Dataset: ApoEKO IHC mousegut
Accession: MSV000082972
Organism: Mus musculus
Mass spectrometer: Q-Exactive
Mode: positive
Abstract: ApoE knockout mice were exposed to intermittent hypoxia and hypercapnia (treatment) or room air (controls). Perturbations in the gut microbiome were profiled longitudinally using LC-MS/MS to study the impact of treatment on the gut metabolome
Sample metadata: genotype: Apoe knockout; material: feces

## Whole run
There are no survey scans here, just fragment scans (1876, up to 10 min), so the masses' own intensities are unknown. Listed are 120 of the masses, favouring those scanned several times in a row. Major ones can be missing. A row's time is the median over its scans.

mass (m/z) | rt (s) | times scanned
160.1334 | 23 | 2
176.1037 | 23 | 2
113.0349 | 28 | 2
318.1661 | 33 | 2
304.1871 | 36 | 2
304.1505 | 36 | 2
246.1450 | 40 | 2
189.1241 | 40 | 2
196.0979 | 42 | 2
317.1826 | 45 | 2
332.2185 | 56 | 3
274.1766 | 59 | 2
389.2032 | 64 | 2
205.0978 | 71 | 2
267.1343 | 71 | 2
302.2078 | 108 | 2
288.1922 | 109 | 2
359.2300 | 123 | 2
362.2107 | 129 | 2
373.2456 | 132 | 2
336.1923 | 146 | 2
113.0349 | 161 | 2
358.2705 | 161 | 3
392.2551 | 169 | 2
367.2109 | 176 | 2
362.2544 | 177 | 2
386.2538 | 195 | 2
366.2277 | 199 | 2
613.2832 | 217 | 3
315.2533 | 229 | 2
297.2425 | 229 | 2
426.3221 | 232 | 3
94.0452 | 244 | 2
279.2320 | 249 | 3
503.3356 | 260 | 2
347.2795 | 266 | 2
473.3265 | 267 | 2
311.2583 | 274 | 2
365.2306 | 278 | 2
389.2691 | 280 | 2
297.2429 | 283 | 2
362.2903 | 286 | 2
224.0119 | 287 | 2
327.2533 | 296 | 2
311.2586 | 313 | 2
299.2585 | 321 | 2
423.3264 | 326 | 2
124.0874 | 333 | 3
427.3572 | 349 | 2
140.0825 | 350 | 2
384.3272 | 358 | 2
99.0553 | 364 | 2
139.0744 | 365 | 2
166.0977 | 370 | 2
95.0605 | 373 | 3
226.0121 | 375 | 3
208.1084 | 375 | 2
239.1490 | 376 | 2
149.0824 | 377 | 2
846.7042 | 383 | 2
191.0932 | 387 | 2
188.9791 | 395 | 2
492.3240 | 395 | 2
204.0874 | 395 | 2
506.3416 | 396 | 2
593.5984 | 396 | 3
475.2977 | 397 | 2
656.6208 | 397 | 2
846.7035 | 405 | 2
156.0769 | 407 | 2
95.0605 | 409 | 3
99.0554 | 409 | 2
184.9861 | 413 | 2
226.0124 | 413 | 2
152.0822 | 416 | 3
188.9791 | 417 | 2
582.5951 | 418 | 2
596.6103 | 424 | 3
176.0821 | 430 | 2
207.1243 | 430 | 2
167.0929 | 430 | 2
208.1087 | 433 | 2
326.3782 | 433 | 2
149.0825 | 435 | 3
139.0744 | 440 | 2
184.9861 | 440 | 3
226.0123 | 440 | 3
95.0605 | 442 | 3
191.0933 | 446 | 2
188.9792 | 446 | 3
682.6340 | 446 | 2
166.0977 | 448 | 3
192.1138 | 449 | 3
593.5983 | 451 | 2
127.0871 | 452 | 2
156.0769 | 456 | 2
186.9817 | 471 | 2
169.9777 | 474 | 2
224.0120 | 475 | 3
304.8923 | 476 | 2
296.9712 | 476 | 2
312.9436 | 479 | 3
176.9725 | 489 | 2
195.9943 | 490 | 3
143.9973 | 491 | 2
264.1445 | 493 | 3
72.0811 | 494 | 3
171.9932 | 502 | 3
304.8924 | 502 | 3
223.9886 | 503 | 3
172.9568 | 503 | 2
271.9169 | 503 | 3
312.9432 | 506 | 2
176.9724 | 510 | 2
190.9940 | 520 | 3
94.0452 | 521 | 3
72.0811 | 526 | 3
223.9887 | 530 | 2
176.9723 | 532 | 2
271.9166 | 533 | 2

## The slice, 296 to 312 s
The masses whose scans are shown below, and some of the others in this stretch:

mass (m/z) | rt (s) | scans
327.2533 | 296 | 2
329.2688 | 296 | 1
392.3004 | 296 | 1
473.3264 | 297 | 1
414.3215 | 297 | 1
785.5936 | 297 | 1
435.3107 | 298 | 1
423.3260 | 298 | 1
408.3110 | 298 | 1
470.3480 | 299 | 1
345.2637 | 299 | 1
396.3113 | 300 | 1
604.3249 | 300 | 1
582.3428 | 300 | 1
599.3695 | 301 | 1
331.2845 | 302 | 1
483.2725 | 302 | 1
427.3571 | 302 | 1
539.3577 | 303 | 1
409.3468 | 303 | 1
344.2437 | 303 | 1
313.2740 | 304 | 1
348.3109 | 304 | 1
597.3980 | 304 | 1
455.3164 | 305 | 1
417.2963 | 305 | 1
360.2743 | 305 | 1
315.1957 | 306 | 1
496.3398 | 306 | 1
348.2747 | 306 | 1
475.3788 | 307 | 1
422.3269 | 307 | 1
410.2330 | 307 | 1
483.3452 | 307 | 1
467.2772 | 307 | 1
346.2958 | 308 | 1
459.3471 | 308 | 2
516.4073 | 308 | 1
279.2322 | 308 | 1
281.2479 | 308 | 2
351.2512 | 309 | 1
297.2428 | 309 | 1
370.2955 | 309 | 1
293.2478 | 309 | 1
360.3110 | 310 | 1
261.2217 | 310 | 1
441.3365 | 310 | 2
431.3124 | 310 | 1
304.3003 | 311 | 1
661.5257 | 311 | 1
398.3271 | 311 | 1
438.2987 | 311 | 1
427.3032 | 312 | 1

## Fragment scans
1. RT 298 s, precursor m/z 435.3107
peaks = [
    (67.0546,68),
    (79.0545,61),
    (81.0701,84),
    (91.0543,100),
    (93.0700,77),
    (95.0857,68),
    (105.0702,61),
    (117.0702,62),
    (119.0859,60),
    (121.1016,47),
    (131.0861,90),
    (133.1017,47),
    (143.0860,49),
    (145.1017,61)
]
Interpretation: Best ion formula, uncertain: C26H43O5+.
Annotated peaks: 67.0546: C5H7+ | 79.0545: C6H7+ | 81.0701: C6H9+ | 91.0543: C7H7+ | 93.0700: C7H9+ | 95.0857: C7H11+ | 105.0702: C8H9+ | 117.0702: C9H9+ | 119.0859: C9H11+ | 121.1016: C9H13+ | 131.0861: C10H11+ | 133.1017: C10H13+ | 143.0860: C11H11+ | 145.1017: C11H13+

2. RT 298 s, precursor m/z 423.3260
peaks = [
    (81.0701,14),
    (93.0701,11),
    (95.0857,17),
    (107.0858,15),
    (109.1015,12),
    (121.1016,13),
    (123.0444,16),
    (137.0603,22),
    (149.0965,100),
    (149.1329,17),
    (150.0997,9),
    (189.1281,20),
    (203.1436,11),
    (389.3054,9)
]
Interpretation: Best ion formula, uncertain: C29H43O2+.
Annotated peaks: 81.0701: C6H9+ | 93.0701: C7H9+ | 95.0857: C7H11+ | 107.0858: C8H11+ | 109.1015: C8H13+ | 121.1016: C9H13+ | 123.0444: C7H7O2+ | 137.0603: C8H9O2+ | 149.0965: C10H13O+ | 149.1329: C11H17+ | 189.1281: C13H17O+ | 203.1436: C14H19O+
Ranked candidates for C29H42O2 [M+H]+: CC(C)=CCCC(C)=CC=CC(C)=CCCC1(C)CCc2c(C)c(O)c(C)c(C)c2O1 (0.23) | CC(C=CC1C(C)CCCC1(C)C)=CC=CC1(C)CCc2c(C)c(O)c(C)c(C)c2O1 (0.06) | other (0.71)

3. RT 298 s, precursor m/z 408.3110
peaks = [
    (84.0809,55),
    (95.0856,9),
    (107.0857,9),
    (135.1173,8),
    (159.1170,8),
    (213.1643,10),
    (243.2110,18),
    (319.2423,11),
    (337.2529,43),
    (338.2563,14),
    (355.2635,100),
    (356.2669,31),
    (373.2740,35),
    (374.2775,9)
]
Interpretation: The ion is C24H42NO4+. Class: Steroids and steroid derivatives.
Annotated peaks: 95.0856: C7H11+ | 107.0857: C8H11+ | 135.1173: C10H15+ | 159.1170: C12H15+ | 213.1643: C16H21+ | 243.2110: C18H27+ | 319.2423: C24H31+ | 337.2529: C24H33O+ | 355.2635: C24H35O2+ loss of 2 H2O + NH3 | 373.2740: C24H37O3+ loss of H2O + NH3

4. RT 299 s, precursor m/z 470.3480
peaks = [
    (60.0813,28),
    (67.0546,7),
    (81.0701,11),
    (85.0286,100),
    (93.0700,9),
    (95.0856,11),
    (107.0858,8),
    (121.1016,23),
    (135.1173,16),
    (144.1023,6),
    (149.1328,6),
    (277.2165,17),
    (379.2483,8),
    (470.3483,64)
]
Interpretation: Fragments are those of a acylcarnitine. Mass fits CAR 19:2;O2, C26H47NO6, as [M+H]+. The places of the oxygens and of any double bond are not determined.
Annotated peaks: 60.0813: C3H10N+ | 67.0546: C5H7+ | 81.0701: C6H9+ | 85.0286: C4H5O2+ | 93.0700: C7H9+ | 95.0856: C7H11+ | 107.0858: C8H11+ | 121.1016: C9H13+ | 135.1173: C10H15+ | 144.1023: C7H14NO2+ | 149.1328: C11H17+ | 277.2165: C18H29O2+ | 470.3483: precursor

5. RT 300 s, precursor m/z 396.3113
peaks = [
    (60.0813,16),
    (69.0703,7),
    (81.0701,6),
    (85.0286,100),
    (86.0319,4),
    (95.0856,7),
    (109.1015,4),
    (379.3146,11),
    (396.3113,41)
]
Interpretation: The ion is C23H42NO4+. Class: Fatty Acyls.
Annotated peaks: 60.0813: C3H10N+ | 69.0703: C5H9+ | 81.0701: C6H9+ | 85.0286: C4H5O2+ | 95.0856: C7H11+ | 109.1015: C8H13+ | 396.3113: precursor

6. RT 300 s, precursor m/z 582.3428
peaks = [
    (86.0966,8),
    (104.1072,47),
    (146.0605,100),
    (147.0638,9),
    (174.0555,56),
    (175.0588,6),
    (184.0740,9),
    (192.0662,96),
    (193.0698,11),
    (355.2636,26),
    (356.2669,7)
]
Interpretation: Ion C34H48NO7+, likely [M+H]+ of C34H47NO7; structure open.
Annotated peaks: 86.0966: C5H12N+ | 104.1072: C5H14NO+ | 146.0605: C9H8NO+ | 174.0555: C10H8NO2+ | 192.0662: C10H10NO3+ | 355.2636: C24H35O2+
Ranked candidates for C34H47NO7 [M+H]+: CC(CCC(=O)O)C1CCC2C3C(O)CC4CC(OC(=O)CC5C(=O)Nc6ccccc65)CCC4(C)C3CC(O)C12C (in silico) (0.19) | other (0.81)

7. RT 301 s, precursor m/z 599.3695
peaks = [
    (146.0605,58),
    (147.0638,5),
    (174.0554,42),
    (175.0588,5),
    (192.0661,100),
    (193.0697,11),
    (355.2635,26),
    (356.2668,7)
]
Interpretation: Appears at about the same time as scan 6, and together they fit one molecule, C34H47NO7, as [M+H]+ there and [M+NH4]+ here. The ion is then C34H51N2O7+.
Annotated peaks: 146.0605: C9H8NO+ | 174.0554: C10H8NO2+ | 192.0661: C10H10NO3+ | 355.2635: C24H35O2+
Ranked candidates for C34H47NO7 [M+NH4]+: CC(CCC(=O)O)C1CCC2C3C(O)CC4CC(OC(=O)CC5C(=O)Nc6ccccc65)CCC4(C)C3CC(O)C12C (in silico) (0.15) | other (0.85)

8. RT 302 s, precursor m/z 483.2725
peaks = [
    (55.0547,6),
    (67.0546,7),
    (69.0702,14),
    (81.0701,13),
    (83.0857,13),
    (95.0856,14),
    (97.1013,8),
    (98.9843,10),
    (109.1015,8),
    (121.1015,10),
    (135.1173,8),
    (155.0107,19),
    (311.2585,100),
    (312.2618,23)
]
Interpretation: Ion C22H44O9P+, likely [M+H]+ of C22H43O9P; structure open. Class: Glycerophospholipids.
Annotated peaks: 55.0547: C4H7+ | 67.0546: C5H7+ | 69.0702: C5H9+ | 81.0701: C6H9+ | 83.0857: C6H11+ | 95.0856: C7H11+ | 97.1013: C7H13+ | 98.9843: H4O4P+ | 109.1015: C8H13+ | 121.1015: C9H13+ | 135.1173: C10H15+ | 155.0107: C3H8O5P+ | 311.2585: C19H35O3+

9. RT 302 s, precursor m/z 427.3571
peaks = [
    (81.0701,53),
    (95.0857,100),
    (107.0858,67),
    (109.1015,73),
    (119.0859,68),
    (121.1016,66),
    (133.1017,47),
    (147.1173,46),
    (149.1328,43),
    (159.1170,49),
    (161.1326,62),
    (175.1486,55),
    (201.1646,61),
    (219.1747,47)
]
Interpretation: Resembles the [M+H]+ spectrum of a known compound (CC(=CCCC(C)C1CCC2(C)C3=CCC4C(C)(C)C(=O)CCC4(C)C3CCC12C)C(=O)O, m/z 455.3520); the precursor differs by -CO. That gives C29H46O2 ([M+H]+). Treat the relationship as a lead only.
Annotated peaks: 81.0701: C6H9+ | 95.0857: C7H11+ | 107.0858: C8H11+ | 109.1015: C8H13+ | 119.0859: C9H11+ | 121.1016: C9H13+ | 133.1017: C10H13+ | 147.1173: C11H15+ | 149.1328: C11H17+ | 159.1170: C12H15+ | 161.1326: C12H17+ | 175.1486: C13H19+ | 201.1646: C15H21+ | 219.1747: C15H23O+

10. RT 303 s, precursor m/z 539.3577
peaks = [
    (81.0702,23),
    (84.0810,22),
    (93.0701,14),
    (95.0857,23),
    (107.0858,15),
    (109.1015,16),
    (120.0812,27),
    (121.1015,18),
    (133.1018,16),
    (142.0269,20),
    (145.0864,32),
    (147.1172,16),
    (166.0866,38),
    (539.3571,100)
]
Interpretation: By mass alone: 147.1172 C11H15+, 145.0864 C7H13O3+, 133.1018 C10H13+, 121.1015 C9H13+, 120.0812 C8H10N+, 109.1015 C8H13+, 107.0858 C8H11+, 95.0857 C7H11+, 93.0701 C7H9+, 84.0810 C5H10N+, 81.0702 C6H9+. Commonly read as 120.0812 (phenylalanine immonium), 84.0810 (lysine or pipecolate immonium), though other structures fit.

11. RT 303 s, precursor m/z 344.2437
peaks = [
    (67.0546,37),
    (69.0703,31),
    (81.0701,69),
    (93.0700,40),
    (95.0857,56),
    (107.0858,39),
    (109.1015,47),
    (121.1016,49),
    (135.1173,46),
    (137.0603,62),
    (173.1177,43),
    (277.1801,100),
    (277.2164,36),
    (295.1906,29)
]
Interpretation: Best ion formula, uncertain: C18H34NO5+.
Annotated peaks: 67.0546: C5H7+ | 69.0703: C5H9+ | 81.0701: C6H9+ | 93.0700: C7H9+ | 95.0857: C7H11+ | 107.0858: C8H11+ | 109.1015: C8H13+ | 121.1016: C9H13+ | 135.1173: C10H15+ | 137.0603: C8H9O2+ | 173.1177: C9H17O3+ | 277.1801: C17H25O3+ | 295.1906: C17H27O4+

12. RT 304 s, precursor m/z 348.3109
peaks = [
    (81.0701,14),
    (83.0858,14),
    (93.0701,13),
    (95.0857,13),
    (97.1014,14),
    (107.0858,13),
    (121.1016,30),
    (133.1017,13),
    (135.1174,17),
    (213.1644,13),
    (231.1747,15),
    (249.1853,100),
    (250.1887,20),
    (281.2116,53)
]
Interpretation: Best ion formula, uncertain: C19H42NO4+. Some main peaks are unassigned, so the spectrum may be mixed.

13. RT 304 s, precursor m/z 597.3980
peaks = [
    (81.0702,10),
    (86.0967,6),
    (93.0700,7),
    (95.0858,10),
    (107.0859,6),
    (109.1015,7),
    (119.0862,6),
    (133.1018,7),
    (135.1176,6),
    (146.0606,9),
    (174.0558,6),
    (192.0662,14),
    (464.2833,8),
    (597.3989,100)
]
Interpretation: By mass alone: 135.1176 C10H15+, 133.1018 C10H13+, 119.0862 C9H11+, 109.1015 C8H13+, 107.0859 C8H11+, 95.0858 C7H11+, 93.0700 C7H9+, 86.0967 C5H12N+, 81.0702 C6H9+.

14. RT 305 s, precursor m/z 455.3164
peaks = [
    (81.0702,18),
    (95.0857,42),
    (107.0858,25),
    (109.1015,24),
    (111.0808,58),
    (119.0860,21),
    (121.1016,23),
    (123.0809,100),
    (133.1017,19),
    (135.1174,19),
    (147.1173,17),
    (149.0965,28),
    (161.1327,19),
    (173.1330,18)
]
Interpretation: Ion C29H43O4+, likely [M+H]+ of C29H42O4; structure open.
Annotated peaks: 81.0702: C6H9+ | 95.0857: C7H11+ | 107.0858: C8H11+ | 109.1015: C8H13+ | 111.0808: C7H11O+ | 119.0860: C9H11+ | 121.1016: C9H13+ | 123.0809: C8H11O+ | 133.1017: C10H13+ | 135.1174: C10H15+ | 147.1173: C11H15+ | 149.0965: C10H13O+ | 161.1327: C12H17+ | 173.1330: C13H17+

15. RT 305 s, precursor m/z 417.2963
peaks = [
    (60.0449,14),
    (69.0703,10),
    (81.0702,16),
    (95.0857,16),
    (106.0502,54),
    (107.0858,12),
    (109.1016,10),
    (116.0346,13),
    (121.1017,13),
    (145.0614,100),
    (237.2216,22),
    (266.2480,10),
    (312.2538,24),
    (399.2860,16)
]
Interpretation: Ion C21H41N2O6+, likely [M+H]+ of C21H40N2O6; structure open. Class: Carboxylic acids and derivatives.
Annotated peaks: 60.0449: C2H6NO+ | 69.0703: C5H9+ | 81.0702: C6H9+ | 95.0857: C7H11+ | 106.0502: C3H8NO3+ | 107.0858: C8H11+ | 109.1016: C8H13+ | 116.0346: C4H6NO3+ | 121.1017: C9H13+ | 145.0614: C5H9N2O3+ | 237.2216: C16H29O+ | 266.2480: C17H32NO+ | 312.2538: C18H34NO3+ | 399.2860: C21H39N2O5+ loss of H2O
Ranked candidates for C21H40N2O6 [M+H]+: CCCCCCCCCCCCCC(O)CC(=O)NCC(=O)NC(CO)C(=O)O (in silico) (0.15) | CC(C)CCCCCCCCCCC(O)CC(=O)NCC(=O)NC(CO)C(=O)O (in silico) (0.06) | other (0.79)

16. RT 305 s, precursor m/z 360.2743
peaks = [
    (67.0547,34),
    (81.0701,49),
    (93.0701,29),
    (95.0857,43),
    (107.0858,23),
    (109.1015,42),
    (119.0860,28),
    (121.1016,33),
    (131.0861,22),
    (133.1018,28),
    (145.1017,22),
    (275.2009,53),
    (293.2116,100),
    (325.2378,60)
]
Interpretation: Ion C19H38NO5+, likely [M+NH4]+ of C19H34O5; structure open.
Annotated peaks: 67.0547: C5H7+ | 81.0701: C6H9+ | 93.0701: C7H9+ | 95.0857: C7H11+ | 107.0858: C8H11+ | 109.1015: C8H13+ | 119.0860: C9H11+ | 121.1016: C9H13+ | 131.0861: C10H11+ | 133.1018: C10H13+ | 145.1017: C11H13+ | 275.2009: C18H27O2+ | 293.2116: C18H29O3+ | 325.2378: C19H33O4+ loss of H2O + NH3

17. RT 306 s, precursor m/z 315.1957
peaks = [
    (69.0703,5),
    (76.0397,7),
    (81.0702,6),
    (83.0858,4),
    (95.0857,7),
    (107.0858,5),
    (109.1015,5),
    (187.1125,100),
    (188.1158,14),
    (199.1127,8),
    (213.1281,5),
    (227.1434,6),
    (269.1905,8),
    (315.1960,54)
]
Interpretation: Level 3: C20H26O3 | [M+H]+ | 1,4a-dimethyl-9-oxo-7-propan-2-yl-3,4,10,10a-tetrahydro-2H-phenanthrene-1-carboxylic acid or isomer | C(=O)(O)C1(C)CCCC2(C)c3ccc(C(C)C)cc3C(=O)CC12. Class: Lipids and lipid-like molecules / Prenol lipids.
Annotated peaks: 69.0703: C5H9+ | 81.0702: C6H9+ | 107.0858: C8H11+ | 109.1015: C8H13+ | 187.1125: C13H15O+ | 199.1127: C14H15O+ | 213.1281: C15H17O+ | 227.1434: C16H19O+ loss of C4H8O2 | 269.1905: C19H25O+ loss of CH2O2 | 315.1960: precursor

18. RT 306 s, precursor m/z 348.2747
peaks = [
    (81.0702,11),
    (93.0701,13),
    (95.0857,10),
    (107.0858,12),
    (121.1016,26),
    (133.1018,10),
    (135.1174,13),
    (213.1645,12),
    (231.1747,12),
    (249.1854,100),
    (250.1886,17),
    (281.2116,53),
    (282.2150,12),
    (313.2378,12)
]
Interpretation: Ion C18H38NO5+, likely [M+NH4]+ of C18H34O5; structure open. Class: Fatty Acyls.
Annotated peaks: 81.0702: C6H9+ | 93.0701: C7H9+ | 95.0857: C7H11+ | 107.0858: C8H11+ | 121.1016: C9H13+ | 133.1018: C10H13+ | 135.1174: C10H15+ | 231.1747: C16H23O+ | 249.1854: C16H25O2+ | 281.2116: C17H29O3+ | 313.2378: C18H33O4+ loss of H2O + NH3
Ranked candidates for C18H34O5 [M+NH4]+: COC(=O)CCCCCCCC(O)CCCCCCC(=O)OC (in silico) (0.11) | COC(=O)CCCCCCCCC(O)CCCCCC(=O)OC (in silico) (0.03) | other (0.86)

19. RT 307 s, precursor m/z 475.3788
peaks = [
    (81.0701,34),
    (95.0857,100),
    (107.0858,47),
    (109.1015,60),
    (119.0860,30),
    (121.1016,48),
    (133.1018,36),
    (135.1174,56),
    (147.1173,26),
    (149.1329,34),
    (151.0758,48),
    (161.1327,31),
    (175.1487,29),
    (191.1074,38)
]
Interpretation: The ion is C30H51O4+. Class: Prenol lipids.
Annotated peaks: 81.0701: C6H9+ | 95.0857: C7H11+ | 107.0858: C8H11+ | 109.1015: C8H13+ | 119.0860: C9H11+ | 121.1016: C9H13+ | 133.1018: C10H13+ | 135.1174: C10H15+ | 147.1173: C11H15+ | 149.1329: C11H17+ | 151.0758: C9H11O2+ | 161.1327: C12H17+ | 175.1487: C13H19+ | 191.1074: C12H15O2+

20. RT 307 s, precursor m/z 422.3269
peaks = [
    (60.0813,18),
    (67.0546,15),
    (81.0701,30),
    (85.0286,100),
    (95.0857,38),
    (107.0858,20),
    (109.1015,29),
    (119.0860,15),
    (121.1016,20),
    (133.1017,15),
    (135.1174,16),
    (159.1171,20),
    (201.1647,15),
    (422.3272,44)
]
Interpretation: The ion is C25H44NO4+. Class: Fatty Acyls.
Annotated peaks: 60.0813: C3H10N+ | 67.0546: C5H7+ | 81.0701: C6H9+ | 85.0286: C4H5O2+ | 95.0857: C7H11+ | 107.0858: C8H11+ | 109.1015: C8H13+ | 119.0860: C9H11+ | 121.1016: C9H13+ | 133.1017: C10H13+ | 135.1174: C10H15+ | 159.1171: C12H15+ | 201.1647: C15H21+ | 422.3272: precursor

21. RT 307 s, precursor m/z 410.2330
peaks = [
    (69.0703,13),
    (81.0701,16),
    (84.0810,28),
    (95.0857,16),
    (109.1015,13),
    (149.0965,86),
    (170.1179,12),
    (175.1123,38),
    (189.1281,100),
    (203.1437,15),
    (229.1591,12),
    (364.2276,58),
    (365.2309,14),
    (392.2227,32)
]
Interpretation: The ion is C25H32NO4+.
Annotated peaks: 69.0703: C5H9+ | 81.0701: C6H9+ | 84.0810: C5H10N+ | 95.0857: C7H11+ | 109.1015: C8H13+ | 149.0965: C10H13O+ | 170.1179: C9H16NO2+ | 175.1123: C12H15O+ | 189.1281: C13H17O+ | 203.1437: C14H19O+ | 229.1591: C16H21O+ | 364.2276: C24H30NO2+ loss of CH2O2 | 392.2227: C25H30NO3+ loss of H2O

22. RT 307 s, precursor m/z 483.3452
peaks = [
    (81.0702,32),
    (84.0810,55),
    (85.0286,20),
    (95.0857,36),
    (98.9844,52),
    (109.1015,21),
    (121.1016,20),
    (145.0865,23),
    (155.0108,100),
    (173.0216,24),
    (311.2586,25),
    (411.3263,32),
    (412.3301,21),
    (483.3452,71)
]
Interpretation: By mass alone: 145.0865 C7H13O3+, 121.1016 C9H13+, 109.1015 C8H13+, 95.0857 C7H11+, 85.0286 C4H5O2+, 84.0810 C5H10N+, 81.0702 C6H9+. Commonly read as 84.0810 (lysine or pipecolate immonium), though other structures fit.

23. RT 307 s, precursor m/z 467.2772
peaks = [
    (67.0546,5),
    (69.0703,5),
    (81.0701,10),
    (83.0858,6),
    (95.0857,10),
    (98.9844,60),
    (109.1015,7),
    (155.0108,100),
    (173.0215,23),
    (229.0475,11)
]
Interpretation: The ion is C22H44O8P+. Class: Glycerophospholipids.
Annotated peaks: 67.0546: C5H7+ | 69.0703: C5H9+ | 81.0701: C6H9+ | 83.0858: C6H11+ | 95.0857: C7H11+ | 98.9844: H4O4P+ | 109.1015: C8H13+ | 155.0108: C3H8O5P+ | 173.0215: C3H10O6P+ | 229.0475: C6H14O7P+

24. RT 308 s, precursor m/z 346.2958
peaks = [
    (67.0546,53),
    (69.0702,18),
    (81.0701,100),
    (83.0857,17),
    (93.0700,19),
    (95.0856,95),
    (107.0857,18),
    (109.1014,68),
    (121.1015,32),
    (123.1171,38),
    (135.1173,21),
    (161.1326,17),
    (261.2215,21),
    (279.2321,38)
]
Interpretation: Ion C19H40NO4+, likely [M+NH4]+ of C19H36O4; structure open.
Annotated peaks: 67.0546: C5H7+ | 69.0702: C5H9+ | 81.0701: C6H9+ | 83.0857: C6H11+ | 93.0700: C7H9+ | 95.0856: C7H11+ | 107.0857: C8H11+ | 109.1014: C8H13+ | 121.1015: C9H13+ | 123.1171: C9H15+ | 135.1173: C10H15+ | 161.1326: C12H17+ | 261.2215: C18H29O+ | 279.2321: C18H31O2+

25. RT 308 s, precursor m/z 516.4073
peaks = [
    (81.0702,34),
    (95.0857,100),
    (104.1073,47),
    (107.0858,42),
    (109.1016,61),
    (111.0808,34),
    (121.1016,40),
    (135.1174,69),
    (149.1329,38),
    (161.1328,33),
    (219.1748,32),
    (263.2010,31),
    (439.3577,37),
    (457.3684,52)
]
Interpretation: Best ion formula, uncertain: C32H54NO4+. Another ion of the same compound would help confirm this.
Annotated peaks: 81.0702: C6H9+ | 95.0857: C7H11+ | 104.1073: C5H14NO+ | 107.0858: C8H11+ | 109.1016: C8H13+ | 111.0808: C7H11O+ | 121.1016: C9H13+ | 135.1174: C10H15+ | 149.1329: C11H17+ | 161.1328: C12H17+ | 219.1748: C15H23O+ | 263.2010: C17H27O2+ | 439.3577: C30H47O2+ loss of C2H7NO2 | 457.3684: C30H49O3+ loss of C2H5NO

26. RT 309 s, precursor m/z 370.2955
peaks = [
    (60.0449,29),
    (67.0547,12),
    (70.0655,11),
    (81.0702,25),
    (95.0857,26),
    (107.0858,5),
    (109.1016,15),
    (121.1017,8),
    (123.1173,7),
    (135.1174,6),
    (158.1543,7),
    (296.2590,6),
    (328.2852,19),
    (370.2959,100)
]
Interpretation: Best ion formula, uncertain: C21H40NO4+.
Annotated peaks: 60.0449: C2H6NO+ | 67.0547: C5H7+ | 70.0655: C4H8N+ | 81.0702: C6H9+ | 95.0857: C7H11+ | 107.0858: C8H11+ | 109.1016: C8H13+ | 121.1017: C9H13+ | 123.1173: C9H15+ | 135.1174: C10H15+ | 158.1543: C9H20NO+ | 296.2590: C18H34NO2+ loss of C3H6O2 | 328.2852: C19H38NO3+ loss of C2H2O | 370.2959: precursor

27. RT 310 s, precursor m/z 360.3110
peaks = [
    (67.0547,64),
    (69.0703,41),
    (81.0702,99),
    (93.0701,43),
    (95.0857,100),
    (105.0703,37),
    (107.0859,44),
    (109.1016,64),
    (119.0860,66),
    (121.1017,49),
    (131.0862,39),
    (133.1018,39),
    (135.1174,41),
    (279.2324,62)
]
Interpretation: Best ion formula, uncertain: C20H42NO4+.
Annotated peaks: 67.0547: C5H7+ | 69.0703: C5H9+ | 81.0702: C6H9+ | 93.0701: C7H9+ | 95.0857: C7H11+ | 105.0703: C8H9+ | 107.0859: C8H11+ | 109.1016: C8H13+ | 119.0860: C9H11+ | 121.1017: C9H13+ | 131.0862: C10H11+ | 133.1018: C10H13+ | 135.1174: C10H15+ | 279.2324: C18H31O2+

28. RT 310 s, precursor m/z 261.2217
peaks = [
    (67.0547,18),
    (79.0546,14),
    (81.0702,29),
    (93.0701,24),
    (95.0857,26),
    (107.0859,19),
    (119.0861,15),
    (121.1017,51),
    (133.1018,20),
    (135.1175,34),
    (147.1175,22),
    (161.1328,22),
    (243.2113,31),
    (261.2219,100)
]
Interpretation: The ion is C18H29O+.
Annotated peaks: 67.0547: C5H7+ | 79.0546: C6H7+ | 81.0702: C6H9+ | 93.0701: C7H9+ | 95.0857: C7H11+ | 107.0859: C8H11+ | 119.0861: C9H11+ | 121.1017: C9H13+ | 133.1018: C10H13+ | 135.1175: C10H15+ | 147.1175: C11H15+ | 161.1328: C12H17+ | 243.2113: C18H27+ loss of H2O | 261.2219: precursor

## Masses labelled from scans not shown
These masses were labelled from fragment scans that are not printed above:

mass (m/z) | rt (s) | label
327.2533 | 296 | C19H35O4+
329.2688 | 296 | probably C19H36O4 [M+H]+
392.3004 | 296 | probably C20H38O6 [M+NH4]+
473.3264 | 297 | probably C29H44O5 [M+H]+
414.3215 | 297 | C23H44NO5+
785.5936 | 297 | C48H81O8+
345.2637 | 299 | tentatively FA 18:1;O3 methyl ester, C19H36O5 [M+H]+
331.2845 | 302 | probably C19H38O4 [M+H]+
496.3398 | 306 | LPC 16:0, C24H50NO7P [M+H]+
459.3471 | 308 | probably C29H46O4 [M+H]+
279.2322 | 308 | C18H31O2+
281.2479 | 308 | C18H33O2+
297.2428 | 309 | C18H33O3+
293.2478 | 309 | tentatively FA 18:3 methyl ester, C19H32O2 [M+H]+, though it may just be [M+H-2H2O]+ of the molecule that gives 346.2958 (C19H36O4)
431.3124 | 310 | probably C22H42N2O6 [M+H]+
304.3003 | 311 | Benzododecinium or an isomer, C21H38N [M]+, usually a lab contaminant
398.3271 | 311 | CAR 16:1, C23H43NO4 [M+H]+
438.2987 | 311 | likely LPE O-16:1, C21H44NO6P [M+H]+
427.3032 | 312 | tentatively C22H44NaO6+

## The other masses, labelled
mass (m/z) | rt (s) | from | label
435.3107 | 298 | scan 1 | tentatively C26H43O5+
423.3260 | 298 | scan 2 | tentatively C29H43O2+
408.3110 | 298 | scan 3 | C24H42NO4+
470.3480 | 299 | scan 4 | CAR 19:2;O2, C26H47NO6 [M+H]+
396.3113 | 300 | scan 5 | C23H42NO4+
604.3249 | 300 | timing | probably [M+Na]+ of the molecule that gives 582.3428 (C34H47NO7)
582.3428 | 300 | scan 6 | probably C34H47NO7 [M+H]+
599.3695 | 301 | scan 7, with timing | probably [M+NH4]+ of the molecule that gives 582.3428 (C34H47NO7)
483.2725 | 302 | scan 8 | probably C22H43O9P [M+H]+
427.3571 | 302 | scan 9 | probably C29H46O2 [M+H]+
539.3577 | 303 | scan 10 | not assigned
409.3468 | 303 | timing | probably [M+H-H2O]+ of the molecule that gives 427.3571 (C29H46O2)
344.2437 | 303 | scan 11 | tentatively C18H34NO5+
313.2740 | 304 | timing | probably [M+H-H2O]+ of the molecule that gives 331.2845 (C19H38O4)
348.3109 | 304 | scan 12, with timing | probably [M+NH4]+ of the molecule that gives 331.2845 (C19H38O4)
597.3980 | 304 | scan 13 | not assigned
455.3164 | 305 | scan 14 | probably C29H42O4 [M+H]+
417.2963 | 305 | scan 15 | probably C21H40N2O6 [M+H]+
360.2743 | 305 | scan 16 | probably C19H34O5 [M+NH4]+
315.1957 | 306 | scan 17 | tentatively 1,4a-dimethyl-9-oxo-7-propan-2-yl-3,4,10,10a-tetrahydro-2H-phenanthrene-1-carboxylic acid or an isomer, C20H26O3 [M+H]+
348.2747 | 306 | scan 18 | probably C18H34O5 [M+NH4]+
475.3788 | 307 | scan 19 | C30H51O4+
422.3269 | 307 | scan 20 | C25H44NO4+
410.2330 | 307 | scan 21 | C25H32NO4+
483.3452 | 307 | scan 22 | not assigned
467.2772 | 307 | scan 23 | C22H44O8P+
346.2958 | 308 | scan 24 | probably C19H36O4 [M+NH4]+
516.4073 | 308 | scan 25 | tentatively C32H54NO4+
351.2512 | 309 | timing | probably [M+Na]+ of the molecule that gives 346.2958 (C19H36O4)
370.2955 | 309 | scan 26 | tentatively C21H40NO4+
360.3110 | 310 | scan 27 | tentatively C20H42NO4+
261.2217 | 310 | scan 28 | C18H29O+
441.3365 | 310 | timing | probably [M+H-H2O]+ of the molecule that gives 459.3471 (C29H46O4)
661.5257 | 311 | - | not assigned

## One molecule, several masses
- At 300 s, 3 masses probably come from one molecule, C34H47NO7: 582.3428 [M+H]+, 604.3249 [M+Na]+ and 599.3695 [M+NH4]+.
- At 302 s, 3 masses probably come from one molecule, C19H38O4: 331.2845 [M+H]+, 348.3109 [M+NH4]+ and 313.2740 [M+H-H2O]+.
- At 302 s, 2 masses probably come from one molecule, C29H46O2: 427.3571 [M+H]+ and 409.3468 [M+H-H2O]+.
- At 308 s, 2 masses probably come from one molecule, C19H36O4: 346.2958 [M+NH4]+ and 351.2512 [M+Na]+.
- At 308 s, 2 masses probably come from one molecule, C29H46O4: 459.3471 [M+H]+ and 441.3365 [M+H-H2O]+.